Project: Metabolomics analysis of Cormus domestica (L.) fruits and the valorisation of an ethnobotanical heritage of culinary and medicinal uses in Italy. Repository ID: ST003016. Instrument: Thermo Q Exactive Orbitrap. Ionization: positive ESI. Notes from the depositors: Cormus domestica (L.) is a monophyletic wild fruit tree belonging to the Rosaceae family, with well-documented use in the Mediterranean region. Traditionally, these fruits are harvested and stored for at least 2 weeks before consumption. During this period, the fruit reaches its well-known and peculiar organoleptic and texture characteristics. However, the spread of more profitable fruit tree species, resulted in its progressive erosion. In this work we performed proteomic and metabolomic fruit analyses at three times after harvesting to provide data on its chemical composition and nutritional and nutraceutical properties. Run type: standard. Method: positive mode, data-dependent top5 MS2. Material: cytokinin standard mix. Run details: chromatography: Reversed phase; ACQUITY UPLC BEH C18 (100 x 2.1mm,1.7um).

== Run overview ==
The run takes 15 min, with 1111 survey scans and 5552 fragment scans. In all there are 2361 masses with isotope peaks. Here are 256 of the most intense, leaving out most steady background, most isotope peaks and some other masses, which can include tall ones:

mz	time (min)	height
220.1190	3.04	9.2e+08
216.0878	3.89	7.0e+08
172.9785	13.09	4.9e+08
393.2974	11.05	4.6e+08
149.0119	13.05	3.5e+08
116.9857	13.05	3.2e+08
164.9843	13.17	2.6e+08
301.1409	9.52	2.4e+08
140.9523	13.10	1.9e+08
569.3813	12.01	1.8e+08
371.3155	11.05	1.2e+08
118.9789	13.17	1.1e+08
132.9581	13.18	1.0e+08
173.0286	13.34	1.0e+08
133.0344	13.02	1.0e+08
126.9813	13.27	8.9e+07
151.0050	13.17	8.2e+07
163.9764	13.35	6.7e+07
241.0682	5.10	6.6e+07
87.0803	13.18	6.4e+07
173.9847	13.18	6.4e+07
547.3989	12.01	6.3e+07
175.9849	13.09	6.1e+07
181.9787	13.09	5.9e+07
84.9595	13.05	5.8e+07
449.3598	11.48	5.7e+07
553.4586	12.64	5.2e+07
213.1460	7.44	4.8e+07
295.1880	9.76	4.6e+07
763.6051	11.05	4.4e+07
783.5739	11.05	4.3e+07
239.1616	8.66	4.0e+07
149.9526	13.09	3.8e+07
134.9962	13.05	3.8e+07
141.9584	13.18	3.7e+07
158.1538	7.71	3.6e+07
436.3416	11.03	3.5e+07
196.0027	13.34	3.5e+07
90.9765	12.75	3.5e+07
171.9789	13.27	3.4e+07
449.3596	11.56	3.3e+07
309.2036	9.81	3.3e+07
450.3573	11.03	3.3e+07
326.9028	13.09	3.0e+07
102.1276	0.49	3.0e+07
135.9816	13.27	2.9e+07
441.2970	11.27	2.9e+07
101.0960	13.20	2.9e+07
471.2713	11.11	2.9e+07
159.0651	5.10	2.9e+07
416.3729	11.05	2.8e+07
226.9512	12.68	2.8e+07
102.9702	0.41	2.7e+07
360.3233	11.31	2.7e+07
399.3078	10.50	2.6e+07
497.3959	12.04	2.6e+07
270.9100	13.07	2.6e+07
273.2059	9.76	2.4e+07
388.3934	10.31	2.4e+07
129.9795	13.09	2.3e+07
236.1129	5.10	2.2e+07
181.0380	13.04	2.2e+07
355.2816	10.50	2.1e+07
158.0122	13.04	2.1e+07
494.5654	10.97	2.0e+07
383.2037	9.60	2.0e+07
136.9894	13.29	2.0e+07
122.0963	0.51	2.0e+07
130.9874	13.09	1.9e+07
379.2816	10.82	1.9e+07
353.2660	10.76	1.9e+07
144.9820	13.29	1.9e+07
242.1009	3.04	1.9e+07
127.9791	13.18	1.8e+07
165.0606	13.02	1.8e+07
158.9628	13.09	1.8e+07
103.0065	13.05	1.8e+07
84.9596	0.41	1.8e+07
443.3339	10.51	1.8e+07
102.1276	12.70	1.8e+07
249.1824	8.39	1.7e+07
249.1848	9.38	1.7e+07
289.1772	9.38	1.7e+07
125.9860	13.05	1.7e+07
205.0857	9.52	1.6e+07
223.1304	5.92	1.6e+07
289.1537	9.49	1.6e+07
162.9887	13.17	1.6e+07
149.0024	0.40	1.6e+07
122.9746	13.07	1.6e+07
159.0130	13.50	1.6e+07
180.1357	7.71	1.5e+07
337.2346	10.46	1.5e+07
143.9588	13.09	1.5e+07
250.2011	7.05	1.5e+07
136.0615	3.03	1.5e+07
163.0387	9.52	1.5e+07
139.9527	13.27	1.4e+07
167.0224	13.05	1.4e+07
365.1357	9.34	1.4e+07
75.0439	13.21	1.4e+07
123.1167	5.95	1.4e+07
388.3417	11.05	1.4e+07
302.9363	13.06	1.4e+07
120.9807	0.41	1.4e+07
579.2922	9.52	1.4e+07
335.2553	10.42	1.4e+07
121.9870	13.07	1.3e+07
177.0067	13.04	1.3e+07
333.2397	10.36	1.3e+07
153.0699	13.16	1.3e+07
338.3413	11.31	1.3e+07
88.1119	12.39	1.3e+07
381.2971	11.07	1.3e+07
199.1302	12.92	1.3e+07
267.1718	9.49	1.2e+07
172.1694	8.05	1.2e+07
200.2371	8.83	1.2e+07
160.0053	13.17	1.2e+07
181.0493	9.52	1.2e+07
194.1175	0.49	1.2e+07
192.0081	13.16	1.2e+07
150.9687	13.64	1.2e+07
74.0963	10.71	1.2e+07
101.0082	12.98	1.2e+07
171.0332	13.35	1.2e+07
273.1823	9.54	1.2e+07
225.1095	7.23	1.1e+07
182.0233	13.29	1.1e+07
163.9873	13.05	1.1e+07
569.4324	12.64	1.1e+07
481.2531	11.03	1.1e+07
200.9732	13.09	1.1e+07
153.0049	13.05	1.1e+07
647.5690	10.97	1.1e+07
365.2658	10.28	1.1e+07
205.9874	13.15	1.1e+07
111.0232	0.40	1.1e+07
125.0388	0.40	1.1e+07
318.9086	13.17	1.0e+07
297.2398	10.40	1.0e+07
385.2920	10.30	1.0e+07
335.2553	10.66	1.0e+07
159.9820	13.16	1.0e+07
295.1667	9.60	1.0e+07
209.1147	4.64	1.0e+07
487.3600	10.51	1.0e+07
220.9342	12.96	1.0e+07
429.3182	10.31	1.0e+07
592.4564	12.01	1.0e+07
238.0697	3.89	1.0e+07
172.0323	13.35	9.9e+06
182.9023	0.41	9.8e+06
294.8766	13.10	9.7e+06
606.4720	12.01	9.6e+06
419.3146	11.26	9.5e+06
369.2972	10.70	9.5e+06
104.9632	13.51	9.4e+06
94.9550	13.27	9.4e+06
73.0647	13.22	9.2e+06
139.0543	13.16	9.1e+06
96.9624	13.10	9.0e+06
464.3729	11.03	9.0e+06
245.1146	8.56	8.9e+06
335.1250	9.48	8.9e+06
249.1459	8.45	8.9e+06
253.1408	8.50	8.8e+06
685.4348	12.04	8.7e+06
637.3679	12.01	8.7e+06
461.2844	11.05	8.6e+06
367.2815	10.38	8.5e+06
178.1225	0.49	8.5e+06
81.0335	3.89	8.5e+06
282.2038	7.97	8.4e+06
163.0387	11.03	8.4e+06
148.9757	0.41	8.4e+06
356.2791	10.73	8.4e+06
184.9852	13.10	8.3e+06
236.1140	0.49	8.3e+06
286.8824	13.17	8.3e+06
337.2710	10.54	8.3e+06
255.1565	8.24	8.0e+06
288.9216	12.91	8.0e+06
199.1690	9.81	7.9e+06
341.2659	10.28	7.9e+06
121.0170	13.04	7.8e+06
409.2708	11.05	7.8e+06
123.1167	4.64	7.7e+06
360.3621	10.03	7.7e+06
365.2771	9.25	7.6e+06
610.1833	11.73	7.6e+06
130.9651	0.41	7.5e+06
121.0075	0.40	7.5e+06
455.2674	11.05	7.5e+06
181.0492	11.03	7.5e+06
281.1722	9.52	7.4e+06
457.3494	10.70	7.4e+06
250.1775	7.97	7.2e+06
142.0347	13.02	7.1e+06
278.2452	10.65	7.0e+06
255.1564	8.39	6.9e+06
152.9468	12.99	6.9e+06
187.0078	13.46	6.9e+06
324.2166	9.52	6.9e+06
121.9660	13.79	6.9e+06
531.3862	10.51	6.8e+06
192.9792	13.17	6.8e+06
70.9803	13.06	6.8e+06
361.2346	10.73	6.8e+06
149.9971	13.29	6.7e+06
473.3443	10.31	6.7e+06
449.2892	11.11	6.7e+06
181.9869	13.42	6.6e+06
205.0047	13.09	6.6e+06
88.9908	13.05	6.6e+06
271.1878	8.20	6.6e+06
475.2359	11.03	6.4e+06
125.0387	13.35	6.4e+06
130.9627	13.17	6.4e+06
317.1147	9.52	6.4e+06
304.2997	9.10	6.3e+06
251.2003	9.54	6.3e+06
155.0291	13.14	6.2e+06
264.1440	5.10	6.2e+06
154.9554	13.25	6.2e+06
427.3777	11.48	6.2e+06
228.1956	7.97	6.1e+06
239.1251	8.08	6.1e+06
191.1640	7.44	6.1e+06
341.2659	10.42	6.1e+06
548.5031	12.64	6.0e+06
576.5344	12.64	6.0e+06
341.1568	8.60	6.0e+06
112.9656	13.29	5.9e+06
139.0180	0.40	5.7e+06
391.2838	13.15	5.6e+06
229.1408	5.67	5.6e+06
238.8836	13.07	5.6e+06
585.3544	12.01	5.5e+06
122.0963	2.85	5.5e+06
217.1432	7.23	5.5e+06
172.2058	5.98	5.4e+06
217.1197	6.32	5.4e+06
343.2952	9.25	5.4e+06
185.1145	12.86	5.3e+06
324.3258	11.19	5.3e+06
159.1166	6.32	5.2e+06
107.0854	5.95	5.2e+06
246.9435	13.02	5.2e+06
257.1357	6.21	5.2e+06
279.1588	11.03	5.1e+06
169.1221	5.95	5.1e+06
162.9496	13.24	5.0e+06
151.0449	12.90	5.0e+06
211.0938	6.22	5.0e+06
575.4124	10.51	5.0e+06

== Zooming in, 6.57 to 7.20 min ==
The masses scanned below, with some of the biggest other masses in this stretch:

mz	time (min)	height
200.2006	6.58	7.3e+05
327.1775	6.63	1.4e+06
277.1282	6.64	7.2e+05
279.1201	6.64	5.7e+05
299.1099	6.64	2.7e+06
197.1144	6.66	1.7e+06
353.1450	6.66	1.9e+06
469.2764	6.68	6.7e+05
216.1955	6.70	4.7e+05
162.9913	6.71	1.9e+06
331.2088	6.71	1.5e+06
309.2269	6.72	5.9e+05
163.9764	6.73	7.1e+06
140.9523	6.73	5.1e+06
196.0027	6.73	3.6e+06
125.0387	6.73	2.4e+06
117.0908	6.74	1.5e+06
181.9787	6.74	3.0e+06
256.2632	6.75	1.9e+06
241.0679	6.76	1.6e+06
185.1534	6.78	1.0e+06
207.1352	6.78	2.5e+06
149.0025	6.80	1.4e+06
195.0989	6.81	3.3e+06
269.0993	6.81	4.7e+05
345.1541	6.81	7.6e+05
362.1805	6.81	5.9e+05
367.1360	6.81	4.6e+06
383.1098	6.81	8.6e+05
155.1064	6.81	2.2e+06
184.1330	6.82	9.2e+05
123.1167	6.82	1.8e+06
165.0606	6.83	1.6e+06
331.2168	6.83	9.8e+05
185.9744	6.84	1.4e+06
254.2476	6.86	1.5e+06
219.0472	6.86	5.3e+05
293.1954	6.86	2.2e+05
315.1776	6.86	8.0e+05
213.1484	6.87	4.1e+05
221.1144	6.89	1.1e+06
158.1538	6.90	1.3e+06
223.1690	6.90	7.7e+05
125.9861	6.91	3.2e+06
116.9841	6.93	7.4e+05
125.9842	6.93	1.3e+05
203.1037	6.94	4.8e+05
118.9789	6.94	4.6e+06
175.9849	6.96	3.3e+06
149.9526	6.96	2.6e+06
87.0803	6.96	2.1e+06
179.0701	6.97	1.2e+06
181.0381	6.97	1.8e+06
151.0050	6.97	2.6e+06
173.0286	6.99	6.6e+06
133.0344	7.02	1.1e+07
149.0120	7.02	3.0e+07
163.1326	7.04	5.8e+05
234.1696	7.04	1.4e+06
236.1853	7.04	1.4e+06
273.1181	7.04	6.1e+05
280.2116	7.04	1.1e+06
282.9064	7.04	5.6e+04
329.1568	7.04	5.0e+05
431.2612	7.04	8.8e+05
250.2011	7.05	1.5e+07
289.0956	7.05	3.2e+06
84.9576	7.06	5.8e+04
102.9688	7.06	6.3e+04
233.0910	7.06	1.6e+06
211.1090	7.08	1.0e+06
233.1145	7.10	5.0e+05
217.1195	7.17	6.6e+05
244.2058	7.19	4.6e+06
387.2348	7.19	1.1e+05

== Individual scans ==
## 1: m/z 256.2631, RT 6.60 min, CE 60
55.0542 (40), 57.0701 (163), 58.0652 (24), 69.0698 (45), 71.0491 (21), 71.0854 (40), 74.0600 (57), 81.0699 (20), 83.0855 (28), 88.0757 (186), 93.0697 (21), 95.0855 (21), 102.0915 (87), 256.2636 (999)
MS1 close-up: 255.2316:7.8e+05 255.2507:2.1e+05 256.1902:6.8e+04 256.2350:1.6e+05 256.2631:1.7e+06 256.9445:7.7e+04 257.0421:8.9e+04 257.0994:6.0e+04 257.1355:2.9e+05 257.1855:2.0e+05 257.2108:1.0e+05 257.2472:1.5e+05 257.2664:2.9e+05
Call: Palmitamide, C16H33NO, [M+H]+, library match (level 2). SMILES CCCCCCCCCCCCCCCC(N)=O Chain isomers are possible. Compound class: Lipids and lipid-like molecules > Fatty Acyls.
Assigned peaks:
256.2636 precursor
102.0915 C5H12NO+
95.0855 C7H11+
88.0757 C4H10NO+
83.0855 C6H11+
81.0699 C6H9+
74.0600 C3H8NO+
71.0854 C5H11+
71.0491 C4H7O+
69.0698 C5H9+
57.0701 C4H9+
55.0542 C4H7+

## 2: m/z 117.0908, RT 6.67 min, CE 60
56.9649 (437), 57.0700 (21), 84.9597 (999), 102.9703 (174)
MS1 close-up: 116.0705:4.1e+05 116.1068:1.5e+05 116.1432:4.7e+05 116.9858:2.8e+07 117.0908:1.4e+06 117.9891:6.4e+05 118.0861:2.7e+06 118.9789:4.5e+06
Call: Tentative composition C6H13O2+. Some main peaks are unassigned, so the spectrum may be mixed. The spectrum may be mixed.

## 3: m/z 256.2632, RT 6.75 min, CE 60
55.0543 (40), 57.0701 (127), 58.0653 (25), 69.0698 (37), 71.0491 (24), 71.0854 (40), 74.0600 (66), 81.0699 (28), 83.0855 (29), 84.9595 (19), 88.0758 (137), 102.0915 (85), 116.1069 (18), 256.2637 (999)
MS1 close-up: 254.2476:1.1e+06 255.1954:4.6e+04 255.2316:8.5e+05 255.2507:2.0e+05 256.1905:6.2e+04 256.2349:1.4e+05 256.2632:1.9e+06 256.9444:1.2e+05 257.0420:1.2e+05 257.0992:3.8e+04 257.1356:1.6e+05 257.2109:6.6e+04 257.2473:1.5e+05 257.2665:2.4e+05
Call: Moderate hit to Palmitamide, CCCCCCCCCCCCCCCC(N)=O; C16H33NO as [M+H]+. The formula is firmer than the structure. Shorthand FA 16:0 amide. Branching and double-bond position are not determined by this spectrum. Belongs to Lipids and lipid-like molecules > Fatty Acyls.
Assigned peaks:
256.2637 precursor
116.1069 C6H14NO+
102.0915 C5H12NO+
88.0758 C4H10NO+
83.0855 C6H11+
81.0699 C6H9+
74.0600 C3H8NO+
71.0854 C5H11+
71.0491 C4H7O+
69.0698 C5H9+
57.0701 C4H9+
55.0543 C4H7+

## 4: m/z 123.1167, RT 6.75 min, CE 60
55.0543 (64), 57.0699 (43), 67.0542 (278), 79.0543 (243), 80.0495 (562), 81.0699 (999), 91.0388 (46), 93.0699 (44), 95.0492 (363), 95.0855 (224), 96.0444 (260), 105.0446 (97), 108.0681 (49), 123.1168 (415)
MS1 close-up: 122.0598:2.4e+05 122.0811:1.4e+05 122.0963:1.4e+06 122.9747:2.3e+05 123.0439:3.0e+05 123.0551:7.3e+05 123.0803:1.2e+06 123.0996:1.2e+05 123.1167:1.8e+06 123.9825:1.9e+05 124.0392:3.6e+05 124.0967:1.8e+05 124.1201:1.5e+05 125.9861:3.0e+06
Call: Ion formula C9H15+; adduct and structure open. Estimated probability 1.00.
Assigned peaks:
123.1168 precursor
95.0855 C7H11+ (loss of C2H4)
93.0699 C7H9+ (loss of C2H6)
81.0699 C6H9+ (loss of C3H6)
79.0543 C6H7+ (loss of C3H8)
67.0542 C5H7+ (loss of C4H8)
57.0699 C4H9+ (loss of C5H6)
55.0543 C4H7+ (loss of C5H8)

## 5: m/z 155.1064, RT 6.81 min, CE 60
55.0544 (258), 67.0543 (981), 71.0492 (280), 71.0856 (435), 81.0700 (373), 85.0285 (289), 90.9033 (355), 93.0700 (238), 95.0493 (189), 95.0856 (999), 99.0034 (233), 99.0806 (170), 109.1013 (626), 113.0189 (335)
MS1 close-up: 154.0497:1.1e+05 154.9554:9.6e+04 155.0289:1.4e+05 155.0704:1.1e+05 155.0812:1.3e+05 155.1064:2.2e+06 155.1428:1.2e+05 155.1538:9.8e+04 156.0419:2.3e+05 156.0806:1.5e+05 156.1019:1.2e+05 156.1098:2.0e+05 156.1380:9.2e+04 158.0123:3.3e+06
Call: Ion formula C9H15O2+; adduct and structure open. Estimated probability 1.00.
Assigned peaks:
109.1013 C8H13+ (loss of CH2O2)
99.0806 C6H11O+ (loss of C3H4O)
95.0856 C7H11+ (loss of C2H4O2)
95.0493 C6H7O+ (loss of C3H8O)
93.0700 C7H9+ (loss of C2H6O2)
85.0285 C4H5O2+ (loss of C5H10)
81.0700 C6H9+ (loss of C3H6O2)
71.0856 C5H11+ (loss of C4H4O2)
71.0492 C4H7O+ (loss of C5H8O)
67.0543 C5H7+ (loss of C4H8O2)
55.0544 C4H7+

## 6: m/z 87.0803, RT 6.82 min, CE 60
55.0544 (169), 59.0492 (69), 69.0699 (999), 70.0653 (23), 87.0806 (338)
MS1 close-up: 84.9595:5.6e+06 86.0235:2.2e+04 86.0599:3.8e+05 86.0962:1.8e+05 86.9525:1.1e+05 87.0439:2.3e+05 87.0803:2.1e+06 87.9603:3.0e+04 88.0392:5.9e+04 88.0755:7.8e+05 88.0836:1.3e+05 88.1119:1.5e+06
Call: C5H11O+; most likely C5H10O as [M+H]+. No structure assigned. Estimated probability 0.98. Class: Organooxygen compounds.
Assigned peaks:
87.0806 precursor
69.0699 C5H9+ (loss of H2O)
59.0492 C3H7O+ (loss of C2H4)
55.0544 C4H7+ (loss of CH4O)
Candidates for C5H10O [M+H]+, with the chance of each:
Pentanal, CCCCC=O, p=0.37
Isovaleraldehyde, CC(C)CC=O, p=0.07
2-methylbutanal, CCC(C)C=O, p=0.06
2-methyl-3-buten-2-ol, C=CC(C)(C)O, p=0.05
none of these, p=0.45

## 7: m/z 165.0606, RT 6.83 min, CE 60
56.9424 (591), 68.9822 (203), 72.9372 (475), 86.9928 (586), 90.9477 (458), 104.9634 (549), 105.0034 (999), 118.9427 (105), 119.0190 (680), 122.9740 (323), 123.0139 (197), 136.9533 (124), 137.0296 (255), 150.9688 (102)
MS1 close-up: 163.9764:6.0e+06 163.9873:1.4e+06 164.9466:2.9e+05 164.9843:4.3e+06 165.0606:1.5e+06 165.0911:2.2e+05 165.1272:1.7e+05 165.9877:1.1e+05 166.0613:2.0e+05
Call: Reads as magnesium adduct ion (MgC4H13O5+). Estimated probability 0.82. The spectrum may be mixed.

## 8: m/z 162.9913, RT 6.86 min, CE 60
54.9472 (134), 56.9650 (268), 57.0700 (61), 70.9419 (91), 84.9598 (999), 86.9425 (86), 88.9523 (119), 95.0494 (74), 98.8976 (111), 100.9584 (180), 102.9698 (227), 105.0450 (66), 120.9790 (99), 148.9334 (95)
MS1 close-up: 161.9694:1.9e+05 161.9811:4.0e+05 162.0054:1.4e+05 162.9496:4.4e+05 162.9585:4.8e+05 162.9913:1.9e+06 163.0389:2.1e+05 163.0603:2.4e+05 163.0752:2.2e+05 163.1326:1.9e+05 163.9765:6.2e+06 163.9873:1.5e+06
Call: Reads as inorganic or metal-containing ion. Estimated probability 0.80. The spectrum may be mixed.

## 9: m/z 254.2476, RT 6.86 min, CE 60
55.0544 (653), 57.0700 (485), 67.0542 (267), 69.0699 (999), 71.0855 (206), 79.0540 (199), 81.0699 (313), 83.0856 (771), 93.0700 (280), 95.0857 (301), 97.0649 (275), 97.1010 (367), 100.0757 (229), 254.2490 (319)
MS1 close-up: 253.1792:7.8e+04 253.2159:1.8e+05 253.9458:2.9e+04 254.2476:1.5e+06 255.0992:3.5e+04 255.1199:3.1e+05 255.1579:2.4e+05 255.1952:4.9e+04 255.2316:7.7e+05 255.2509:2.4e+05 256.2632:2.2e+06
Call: A weak lead: FA 16:1 amide, C16H31NO, [M+H]+. Estimated probability 0.66.
Assigned peaks:
254.2490 precursor
100.0757 C5H10NO+
97.1010 C7H13+
97.0649 C6H9O+
95.0857 C7H11+
93.0700 C7H9+
83.0856 C6H11+
81.0699 C6H9+
79.0540 C6H7+
71.0855 C5H11+
69.0699 C5H9+
67.0542 C5H7+
57.0700 C4H9+
55.0544 C4H7+

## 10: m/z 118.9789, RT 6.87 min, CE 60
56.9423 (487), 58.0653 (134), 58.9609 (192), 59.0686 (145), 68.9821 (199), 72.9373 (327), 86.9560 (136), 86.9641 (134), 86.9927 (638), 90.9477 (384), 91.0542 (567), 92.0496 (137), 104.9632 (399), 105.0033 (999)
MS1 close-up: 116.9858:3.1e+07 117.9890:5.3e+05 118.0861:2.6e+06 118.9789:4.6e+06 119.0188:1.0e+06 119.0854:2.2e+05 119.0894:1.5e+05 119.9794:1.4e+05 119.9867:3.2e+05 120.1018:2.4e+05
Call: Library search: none. No confident formula. Losses from the precursor: C2H4 to 90.9477, C2H6O to 72.9373.

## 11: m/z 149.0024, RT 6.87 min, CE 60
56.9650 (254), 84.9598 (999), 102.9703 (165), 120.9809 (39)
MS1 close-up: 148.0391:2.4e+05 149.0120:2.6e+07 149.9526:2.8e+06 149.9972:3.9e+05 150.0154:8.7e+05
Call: Reads as calcium adduct ion (CaC5H5N2O+). Estimated probability 0.70. The spectrum may be mixed.

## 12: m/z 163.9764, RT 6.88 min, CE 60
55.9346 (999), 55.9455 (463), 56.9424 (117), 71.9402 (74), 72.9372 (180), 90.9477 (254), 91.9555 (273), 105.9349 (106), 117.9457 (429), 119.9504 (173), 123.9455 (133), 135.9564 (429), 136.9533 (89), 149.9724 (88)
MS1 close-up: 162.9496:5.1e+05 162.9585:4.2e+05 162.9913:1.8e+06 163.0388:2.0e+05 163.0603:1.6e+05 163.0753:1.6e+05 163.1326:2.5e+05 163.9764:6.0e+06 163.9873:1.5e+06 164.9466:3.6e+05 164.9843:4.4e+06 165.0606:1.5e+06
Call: Reads as inorganic or metal-containing ion. Estimated probability 0.80.

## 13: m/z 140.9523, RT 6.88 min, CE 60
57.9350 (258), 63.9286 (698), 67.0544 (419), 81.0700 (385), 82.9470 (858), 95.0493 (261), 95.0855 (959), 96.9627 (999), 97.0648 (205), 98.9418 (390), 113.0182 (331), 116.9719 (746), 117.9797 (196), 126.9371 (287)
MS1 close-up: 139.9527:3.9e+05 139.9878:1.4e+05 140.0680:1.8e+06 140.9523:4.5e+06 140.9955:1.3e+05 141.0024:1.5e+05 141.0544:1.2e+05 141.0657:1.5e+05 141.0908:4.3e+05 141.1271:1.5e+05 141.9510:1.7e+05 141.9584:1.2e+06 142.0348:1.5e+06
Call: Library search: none. No confident formula. Losses from the precursor: C2H2O to 98.9418, CO2 to 96.9627.

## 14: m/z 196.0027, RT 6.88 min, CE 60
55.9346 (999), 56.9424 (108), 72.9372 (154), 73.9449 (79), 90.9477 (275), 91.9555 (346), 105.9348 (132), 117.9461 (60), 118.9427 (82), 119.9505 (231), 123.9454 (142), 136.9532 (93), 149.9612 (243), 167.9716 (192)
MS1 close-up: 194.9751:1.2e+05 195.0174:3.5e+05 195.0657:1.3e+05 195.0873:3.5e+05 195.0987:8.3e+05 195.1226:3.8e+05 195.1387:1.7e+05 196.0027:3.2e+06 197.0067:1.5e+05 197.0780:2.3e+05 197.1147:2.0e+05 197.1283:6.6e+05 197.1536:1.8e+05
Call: Reads as inorganic or metal-containing ion. Estimated probability 0.80.

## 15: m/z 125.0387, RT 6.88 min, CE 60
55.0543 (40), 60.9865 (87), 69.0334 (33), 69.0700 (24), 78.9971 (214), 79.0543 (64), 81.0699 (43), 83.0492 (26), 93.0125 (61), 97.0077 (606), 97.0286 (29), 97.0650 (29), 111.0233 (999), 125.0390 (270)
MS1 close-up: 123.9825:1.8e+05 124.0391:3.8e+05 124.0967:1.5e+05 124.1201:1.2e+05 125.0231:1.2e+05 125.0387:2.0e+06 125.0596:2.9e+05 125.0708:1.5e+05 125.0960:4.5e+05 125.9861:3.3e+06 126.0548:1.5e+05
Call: Reads as aluminium adduct ion (AlC2H10O4+). Estimated probability 0.86.

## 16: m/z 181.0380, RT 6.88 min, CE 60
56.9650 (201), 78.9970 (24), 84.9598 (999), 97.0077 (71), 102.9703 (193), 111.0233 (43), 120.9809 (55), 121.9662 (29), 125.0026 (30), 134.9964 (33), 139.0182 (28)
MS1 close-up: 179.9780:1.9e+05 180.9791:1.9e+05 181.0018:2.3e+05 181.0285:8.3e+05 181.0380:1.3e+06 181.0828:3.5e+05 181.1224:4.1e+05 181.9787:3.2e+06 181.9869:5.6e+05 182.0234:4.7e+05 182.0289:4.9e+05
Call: Reads as inorganic or metal-containing ion. Estimated probability 0.80. The spectrum may be mixed.

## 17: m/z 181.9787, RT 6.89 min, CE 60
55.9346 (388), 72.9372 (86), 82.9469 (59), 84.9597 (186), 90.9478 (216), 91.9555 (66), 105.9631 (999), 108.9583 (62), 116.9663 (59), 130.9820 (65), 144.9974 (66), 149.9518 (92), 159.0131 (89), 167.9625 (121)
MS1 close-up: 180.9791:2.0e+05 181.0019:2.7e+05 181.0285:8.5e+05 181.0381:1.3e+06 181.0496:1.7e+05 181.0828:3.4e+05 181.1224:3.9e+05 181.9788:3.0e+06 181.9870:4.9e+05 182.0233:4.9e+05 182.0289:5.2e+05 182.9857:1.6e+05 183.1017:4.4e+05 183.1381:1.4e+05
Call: Reads as inorganic or metal-containing ion. Estimated probability 0.80.

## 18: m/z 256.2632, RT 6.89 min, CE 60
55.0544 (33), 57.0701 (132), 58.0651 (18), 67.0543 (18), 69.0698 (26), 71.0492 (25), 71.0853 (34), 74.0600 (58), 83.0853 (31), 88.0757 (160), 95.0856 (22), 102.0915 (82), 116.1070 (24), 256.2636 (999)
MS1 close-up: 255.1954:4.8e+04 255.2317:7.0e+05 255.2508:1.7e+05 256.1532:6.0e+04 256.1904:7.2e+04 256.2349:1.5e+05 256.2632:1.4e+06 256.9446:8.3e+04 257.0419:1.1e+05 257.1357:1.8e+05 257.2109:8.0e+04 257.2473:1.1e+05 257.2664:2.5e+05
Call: Neutral formula C16H33NO ([M+H]+); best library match Palmitamide, SMILES CCCCCCCCCCCCCCCC(N)=O. In shorthand, FA 16:0 amide. The spectrum does not place double bonds or branches. Belongs to Fatty Acyls.
Assigned peaks:
256.2636 precursor
116.1070 C6H14NO+
102.0915 C5H12NO+
95.0856 C7H11+
88.0757 C4H10NO+
83.0853 C6H11+
74.0600 C3H8NO+
71.0853 C5H11+
71.0492 C4H7O+
69.0698 C5H9+
67.0543 C5H7+
57.0701 C4H9+
55.0544 C4H7+

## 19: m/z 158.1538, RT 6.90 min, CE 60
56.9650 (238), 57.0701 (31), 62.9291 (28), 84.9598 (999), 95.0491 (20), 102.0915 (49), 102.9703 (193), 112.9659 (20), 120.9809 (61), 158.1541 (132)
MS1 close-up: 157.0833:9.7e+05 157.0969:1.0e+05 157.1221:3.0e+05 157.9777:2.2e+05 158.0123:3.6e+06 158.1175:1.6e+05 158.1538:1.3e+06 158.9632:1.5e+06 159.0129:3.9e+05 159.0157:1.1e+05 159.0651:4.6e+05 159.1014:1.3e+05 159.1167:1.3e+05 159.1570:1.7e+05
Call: Tentative composition C9H20NO+. This spectrum alone may not be enough to confirm it. Some main peaks are unassigned, so the spectrum may be mixed. The spectrum may be mixed.

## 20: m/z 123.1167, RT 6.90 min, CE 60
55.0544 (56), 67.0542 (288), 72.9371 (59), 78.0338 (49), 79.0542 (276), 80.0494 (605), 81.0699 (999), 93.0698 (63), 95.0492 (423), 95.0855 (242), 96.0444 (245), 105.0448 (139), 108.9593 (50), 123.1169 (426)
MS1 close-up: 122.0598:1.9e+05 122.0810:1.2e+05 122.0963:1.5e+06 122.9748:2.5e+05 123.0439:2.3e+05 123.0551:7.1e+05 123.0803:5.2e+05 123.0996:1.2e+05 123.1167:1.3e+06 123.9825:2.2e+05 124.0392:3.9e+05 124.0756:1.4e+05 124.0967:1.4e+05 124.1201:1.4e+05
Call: Ion formula C9H15+; adduct and structure open. Possibly formed in the source. Estimated probability 1.00.
Assigned peaks:
123.1169 precursor
95.0855 C7H11+ (loss of C2H4)
93.0698 C7H9+ (loss of C2H6)
81.0699 C6H9+ (loss of C3H6)
79.0542 C6H7+ (loss of C3H8)
67.0542 C5H7+ (loss of C4H8)
55.0544 C4H7+ (loss of C5H8)

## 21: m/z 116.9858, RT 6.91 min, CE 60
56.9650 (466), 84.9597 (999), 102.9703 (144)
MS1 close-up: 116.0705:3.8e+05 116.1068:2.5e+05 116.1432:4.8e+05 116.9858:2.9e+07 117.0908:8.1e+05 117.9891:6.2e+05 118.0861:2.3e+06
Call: Reads as inorganic or metal-containing ion. Estimated probability 0.80.

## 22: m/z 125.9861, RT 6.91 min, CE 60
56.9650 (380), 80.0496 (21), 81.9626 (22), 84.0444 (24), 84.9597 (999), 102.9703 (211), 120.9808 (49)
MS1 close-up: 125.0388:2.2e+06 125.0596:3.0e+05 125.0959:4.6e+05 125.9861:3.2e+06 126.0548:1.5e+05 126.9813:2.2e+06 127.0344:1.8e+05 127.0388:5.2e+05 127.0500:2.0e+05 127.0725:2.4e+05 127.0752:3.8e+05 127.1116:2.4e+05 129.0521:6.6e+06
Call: Reads as calcium adduct ion (CaC3H4NO2+). Estimated probability 0.65.

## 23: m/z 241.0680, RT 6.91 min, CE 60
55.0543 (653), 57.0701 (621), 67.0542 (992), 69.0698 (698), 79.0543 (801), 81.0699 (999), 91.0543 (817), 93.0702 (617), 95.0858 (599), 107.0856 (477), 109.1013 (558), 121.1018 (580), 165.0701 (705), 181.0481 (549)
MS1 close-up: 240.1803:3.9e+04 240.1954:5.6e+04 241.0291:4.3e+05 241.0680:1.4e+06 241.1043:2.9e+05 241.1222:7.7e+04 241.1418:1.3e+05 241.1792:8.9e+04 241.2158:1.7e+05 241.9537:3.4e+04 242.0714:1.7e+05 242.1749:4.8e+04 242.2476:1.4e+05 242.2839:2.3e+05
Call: [M+Na]+ of C9H14O6; best candidate, uncertain: triacetin, CC(=O)OCC(COC(C)=O)OC(C)=O. A better scan would help confirm this. Estimated probability 0.67.
Assigned peaks:
181.0481 C7H10NaO4+ (loss of C2H4O2)
95.0858 C7H11+
93.0702 C7H9+
91.0543 C7H7+
81.0699 C6H9+
79.0543 C6H7+
69.0698 C5H9+
67.0542 C5H7+
57.0701 C4H9+
55.0543 C4H7+
Candidates for C9H14O6 [M+Na]+, with the chance of each:
triacetin, CC(=O)OCC(COC(C)=O)OC(C)=O, p=0.67
none of these, p=0.33

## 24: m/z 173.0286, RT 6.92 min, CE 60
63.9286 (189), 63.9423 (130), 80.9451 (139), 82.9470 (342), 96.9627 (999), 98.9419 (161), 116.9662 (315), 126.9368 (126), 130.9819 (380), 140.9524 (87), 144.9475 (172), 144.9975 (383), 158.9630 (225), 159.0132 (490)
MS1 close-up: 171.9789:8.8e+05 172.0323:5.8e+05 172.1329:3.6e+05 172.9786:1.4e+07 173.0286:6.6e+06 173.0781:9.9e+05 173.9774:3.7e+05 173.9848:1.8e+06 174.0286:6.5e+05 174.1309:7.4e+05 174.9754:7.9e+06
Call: Reads as inorganic or metal-containing ion. Estimated probability 0.80. The spectrum may be mixed.

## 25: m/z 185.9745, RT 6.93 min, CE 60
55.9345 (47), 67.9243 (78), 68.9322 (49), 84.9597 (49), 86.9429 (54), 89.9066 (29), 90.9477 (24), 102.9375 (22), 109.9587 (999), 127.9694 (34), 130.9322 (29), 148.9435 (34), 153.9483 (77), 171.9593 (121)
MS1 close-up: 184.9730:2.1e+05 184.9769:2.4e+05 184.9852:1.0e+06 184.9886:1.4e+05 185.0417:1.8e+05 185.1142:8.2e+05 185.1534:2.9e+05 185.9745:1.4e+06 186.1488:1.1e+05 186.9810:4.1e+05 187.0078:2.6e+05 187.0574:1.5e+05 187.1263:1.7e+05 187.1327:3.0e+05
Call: Reads as inorganic or metal-containing ion. Estimated probability 0.80.

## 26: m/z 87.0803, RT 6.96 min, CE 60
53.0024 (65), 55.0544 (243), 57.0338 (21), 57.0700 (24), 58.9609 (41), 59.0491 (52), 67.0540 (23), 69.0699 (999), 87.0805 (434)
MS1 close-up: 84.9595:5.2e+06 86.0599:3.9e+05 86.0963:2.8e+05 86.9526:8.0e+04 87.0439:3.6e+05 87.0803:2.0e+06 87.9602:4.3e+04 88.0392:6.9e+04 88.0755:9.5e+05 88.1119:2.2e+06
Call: C5H11O+; most likely C5H10O as [M+H]+. No structure assigned. Estimated probability 0.97.
Assigned peaks:
87.0805 precursor
69.0699 C5H9+ (loss of H2O)
59.0491 C3H7O+ (loss of C2H4)
55.0544 C4H7+ (loss of CH4O)
Candidates for C5H10O [M+H]+, with the chance of each:
Cyclopentanol, OC1CCCC1, p=0.25
2-Methyltetrahydrofuran, CC1CCCO1, p=0.05
Isoprenol, C=C(C)CCO, p=0.04
Tetrahydropyran, C1CCOCC1, p=0.03
none of these, p=0.63

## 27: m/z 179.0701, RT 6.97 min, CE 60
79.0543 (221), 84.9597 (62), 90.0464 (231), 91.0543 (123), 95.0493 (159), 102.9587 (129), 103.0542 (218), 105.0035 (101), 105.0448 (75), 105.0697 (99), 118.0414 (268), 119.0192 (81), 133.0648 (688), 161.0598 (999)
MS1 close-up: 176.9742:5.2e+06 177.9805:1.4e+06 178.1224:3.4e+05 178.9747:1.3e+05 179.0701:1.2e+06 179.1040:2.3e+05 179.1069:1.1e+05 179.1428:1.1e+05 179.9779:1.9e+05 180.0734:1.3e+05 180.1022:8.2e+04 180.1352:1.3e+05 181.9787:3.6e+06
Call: Level 3: C10H10O3 | [M+H]+ | 4-Methoxycinnamic acid or isomer | COc1ccc(C=CC(=O)O)cc1. (Cinnamic acids and derivatives).
Assigned peaks:
161.0598 C10H9O2+ (loss of H2O)
133.0648 C9H9O+ (loss of CH2O2)
118.0414 C8H6O+•
105.0697 C8H9+ (loss of C2H2O3)
103.0542 C8H7+ (loss of C2H4O3)
91.0543 C7H7+ (loss of C3H4O3)
79.0543 C6H7+

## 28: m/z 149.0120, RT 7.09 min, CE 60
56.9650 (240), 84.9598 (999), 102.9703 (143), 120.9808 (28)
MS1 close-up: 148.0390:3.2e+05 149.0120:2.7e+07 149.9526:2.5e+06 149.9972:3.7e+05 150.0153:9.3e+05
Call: Reads as calcium adduct ion (CaC3H9O4+). Estimated probability 0.96.

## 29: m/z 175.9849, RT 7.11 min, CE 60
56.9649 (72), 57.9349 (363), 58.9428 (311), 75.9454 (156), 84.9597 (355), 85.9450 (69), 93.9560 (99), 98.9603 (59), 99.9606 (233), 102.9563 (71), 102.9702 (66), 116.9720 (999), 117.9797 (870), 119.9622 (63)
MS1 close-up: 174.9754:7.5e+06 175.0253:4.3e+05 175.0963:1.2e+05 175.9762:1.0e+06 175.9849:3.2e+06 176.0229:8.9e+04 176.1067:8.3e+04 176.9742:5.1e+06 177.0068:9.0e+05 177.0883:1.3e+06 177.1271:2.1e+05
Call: Reads as inorganic or metal-containing ion. Estimated probability 0.80.

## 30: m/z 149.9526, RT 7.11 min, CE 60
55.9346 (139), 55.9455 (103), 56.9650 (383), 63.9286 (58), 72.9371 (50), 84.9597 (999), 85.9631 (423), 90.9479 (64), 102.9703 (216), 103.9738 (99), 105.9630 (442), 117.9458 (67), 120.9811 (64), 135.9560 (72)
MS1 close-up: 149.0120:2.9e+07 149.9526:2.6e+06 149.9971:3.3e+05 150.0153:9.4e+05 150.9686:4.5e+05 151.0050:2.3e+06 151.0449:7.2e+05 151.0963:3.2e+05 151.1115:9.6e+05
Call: Reads as inorganic or metal-containing ion. Estimated probability 0.80.

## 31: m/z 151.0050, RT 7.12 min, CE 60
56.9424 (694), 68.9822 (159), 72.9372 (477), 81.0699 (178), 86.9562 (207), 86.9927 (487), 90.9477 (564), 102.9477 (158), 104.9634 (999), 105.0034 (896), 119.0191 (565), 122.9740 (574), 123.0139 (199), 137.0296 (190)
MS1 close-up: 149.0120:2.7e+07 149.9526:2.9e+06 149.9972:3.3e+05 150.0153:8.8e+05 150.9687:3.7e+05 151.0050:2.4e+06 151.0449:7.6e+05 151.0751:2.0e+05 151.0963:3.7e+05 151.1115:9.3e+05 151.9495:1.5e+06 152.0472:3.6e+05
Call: Reads as inorganic or metal-containing ion. Estimated probability 0.80. The spectrum may be mixed.

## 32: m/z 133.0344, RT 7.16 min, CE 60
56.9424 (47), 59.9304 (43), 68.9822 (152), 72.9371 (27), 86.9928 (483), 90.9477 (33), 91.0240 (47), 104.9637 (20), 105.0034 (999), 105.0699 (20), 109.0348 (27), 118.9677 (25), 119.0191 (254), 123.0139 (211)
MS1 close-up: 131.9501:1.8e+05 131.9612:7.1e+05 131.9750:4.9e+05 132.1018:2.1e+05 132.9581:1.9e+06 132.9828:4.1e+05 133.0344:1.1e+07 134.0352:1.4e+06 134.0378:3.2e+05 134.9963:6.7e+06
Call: Reads as magnesium adduct ion (MgC3H9O4+). Estimated probability 0.97.

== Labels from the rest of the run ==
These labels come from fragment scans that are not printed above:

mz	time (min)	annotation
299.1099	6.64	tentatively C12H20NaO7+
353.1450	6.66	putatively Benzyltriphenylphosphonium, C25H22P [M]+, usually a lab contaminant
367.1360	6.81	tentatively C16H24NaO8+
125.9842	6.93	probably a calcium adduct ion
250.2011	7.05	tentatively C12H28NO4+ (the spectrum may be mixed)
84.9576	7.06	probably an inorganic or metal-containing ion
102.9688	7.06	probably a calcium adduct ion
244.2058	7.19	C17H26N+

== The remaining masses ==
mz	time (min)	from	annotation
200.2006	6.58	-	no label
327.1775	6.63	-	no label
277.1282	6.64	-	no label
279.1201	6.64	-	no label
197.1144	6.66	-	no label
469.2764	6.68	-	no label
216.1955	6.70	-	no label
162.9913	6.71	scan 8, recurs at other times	probably an inorganic or metal-containing ion (perhaps background, or a peak's tail)
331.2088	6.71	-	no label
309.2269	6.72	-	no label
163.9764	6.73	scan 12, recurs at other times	probably an inorganic or metal-containing ion (perhaps background, or a peak's tail)
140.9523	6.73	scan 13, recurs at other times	no label (perhaps background, or a peak's tail)
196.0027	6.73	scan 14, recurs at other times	probably an inorganic or metal-containing ion (perhaps background, or a peak's tail)
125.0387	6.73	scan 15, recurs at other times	probably an aluminium adduct ion (perhaps background, or a peak's tail)
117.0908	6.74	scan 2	tentatively C6H13O2+ (the spectrum may be mixed)
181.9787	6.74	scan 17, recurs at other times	probably an inorganic or metal-containing ion (perhaps background, or a peak's tail)
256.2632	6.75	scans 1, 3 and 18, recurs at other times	putatively Palmitamide or an isomer, C16H33NO [M+H]+, usually a lab contaminant (perhaps background, or a peak's tail)
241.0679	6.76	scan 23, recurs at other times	tentatively triacetin, C9H14O6 [M+Na]+ (perhaps background, or a peak's tail)
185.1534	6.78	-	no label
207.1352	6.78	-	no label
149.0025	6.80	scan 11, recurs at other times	probably a calcium adduct ion (perhaps background, or a peak's tail)
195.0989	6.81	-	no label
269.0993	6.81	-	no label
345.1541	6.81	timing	probably [M+H]+ of the molecule that gives 367.1360 (tentatively C16H24O8)
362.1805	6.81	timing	probably [M+NH4]+ of the molecule that gives 367.1360 (tentatively C16H24O8)
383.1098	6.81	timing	probably [M+K]+ of the molecule that gives 367.1360 (tentatively C16H24O8)
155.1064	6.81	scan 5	C9H15O2+
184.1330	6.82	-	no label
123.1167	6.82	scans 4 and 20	C9H15+
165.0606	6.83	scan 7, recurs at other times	probably a magnesium adduct ion (perhaps background, or a peak's tail)
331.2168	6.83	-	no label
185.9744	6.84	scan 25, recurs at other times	probably an inorganic or metal-containing ion (perhaps background, or a peak's tail)
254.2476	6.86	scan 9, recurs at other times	tentatively FA 16:1 amide, C16H31NO [M+H]+, usually a lab contaminant (perhaps background, or a peak's tail)
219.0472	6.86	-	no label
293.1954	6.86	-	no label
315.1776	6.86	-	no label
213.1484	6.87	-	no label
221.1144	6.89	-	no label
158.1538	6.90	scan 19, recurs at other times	tentatively C9H20NO+ (the spectrum may be mixed) (perhaps background, or a peak's tail)
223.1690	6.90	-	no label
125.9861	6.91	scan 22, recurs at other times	probably a calcium adduct ion (perhaps background, or a peak's tail)
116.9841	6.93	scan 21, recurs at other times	probably an inorganic or metal-containing ion (perhaps background, or a peak's tail)
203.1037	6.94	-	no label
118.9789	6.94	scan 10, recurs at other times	no label (perhaps background, or a peak's tail)
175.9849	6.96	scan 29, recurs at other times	probably an inorganic or metal-containing ion (perhaps background, or a peak's tail)
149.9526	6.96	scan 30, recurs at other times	probably an inorganic or metal-containing ion (perhaps background, or a peak's tail)
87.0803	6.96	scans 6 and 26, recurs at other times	probably C5H10O [M+H]+ (perhaps background, or a peak's tail)
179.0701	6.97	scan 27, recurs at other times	tentatively 4-Methoxycinnamic acid or an isomer, C10H10O3 [M+H]+ (perhaps background, or a peak's tail)
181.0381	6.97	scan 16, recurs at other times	probably an inorganic or metal-containing ion (perhaps background, or a peak's tail)
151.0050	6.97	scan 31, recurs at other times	probably an inorganic or metal-containing ion (perhaps background, or a peak's tail)
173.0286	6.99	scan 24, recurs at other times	probably an inorganic or metal-containing ion (perhaps background, or a peak's tail)
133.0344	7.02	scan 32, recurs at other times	probably a magnesium adduct ion (perhaps background, or a peak's tail)
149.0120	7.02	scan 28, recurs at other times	probably a calcium adduct ion (perhaps background, or a peak's tail)
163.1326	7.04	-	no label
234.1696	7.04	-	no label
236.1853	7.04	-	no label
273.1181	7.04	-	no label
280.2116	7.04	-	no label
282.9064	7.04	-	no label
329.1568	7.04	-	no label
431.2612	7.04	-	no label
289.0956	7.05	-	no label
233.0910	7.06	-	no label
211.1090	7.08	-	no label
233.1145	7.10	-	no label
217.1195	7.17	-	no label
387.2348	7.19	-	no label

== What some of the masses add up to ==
- At 6.81 min, 4 masses probably come from one molecule, C16H24O8: 367.1360 [M+Na]+, 345.1541 [M+H]+, 362.1805 [M+NH4]+ and 383.1098 [M+K]+.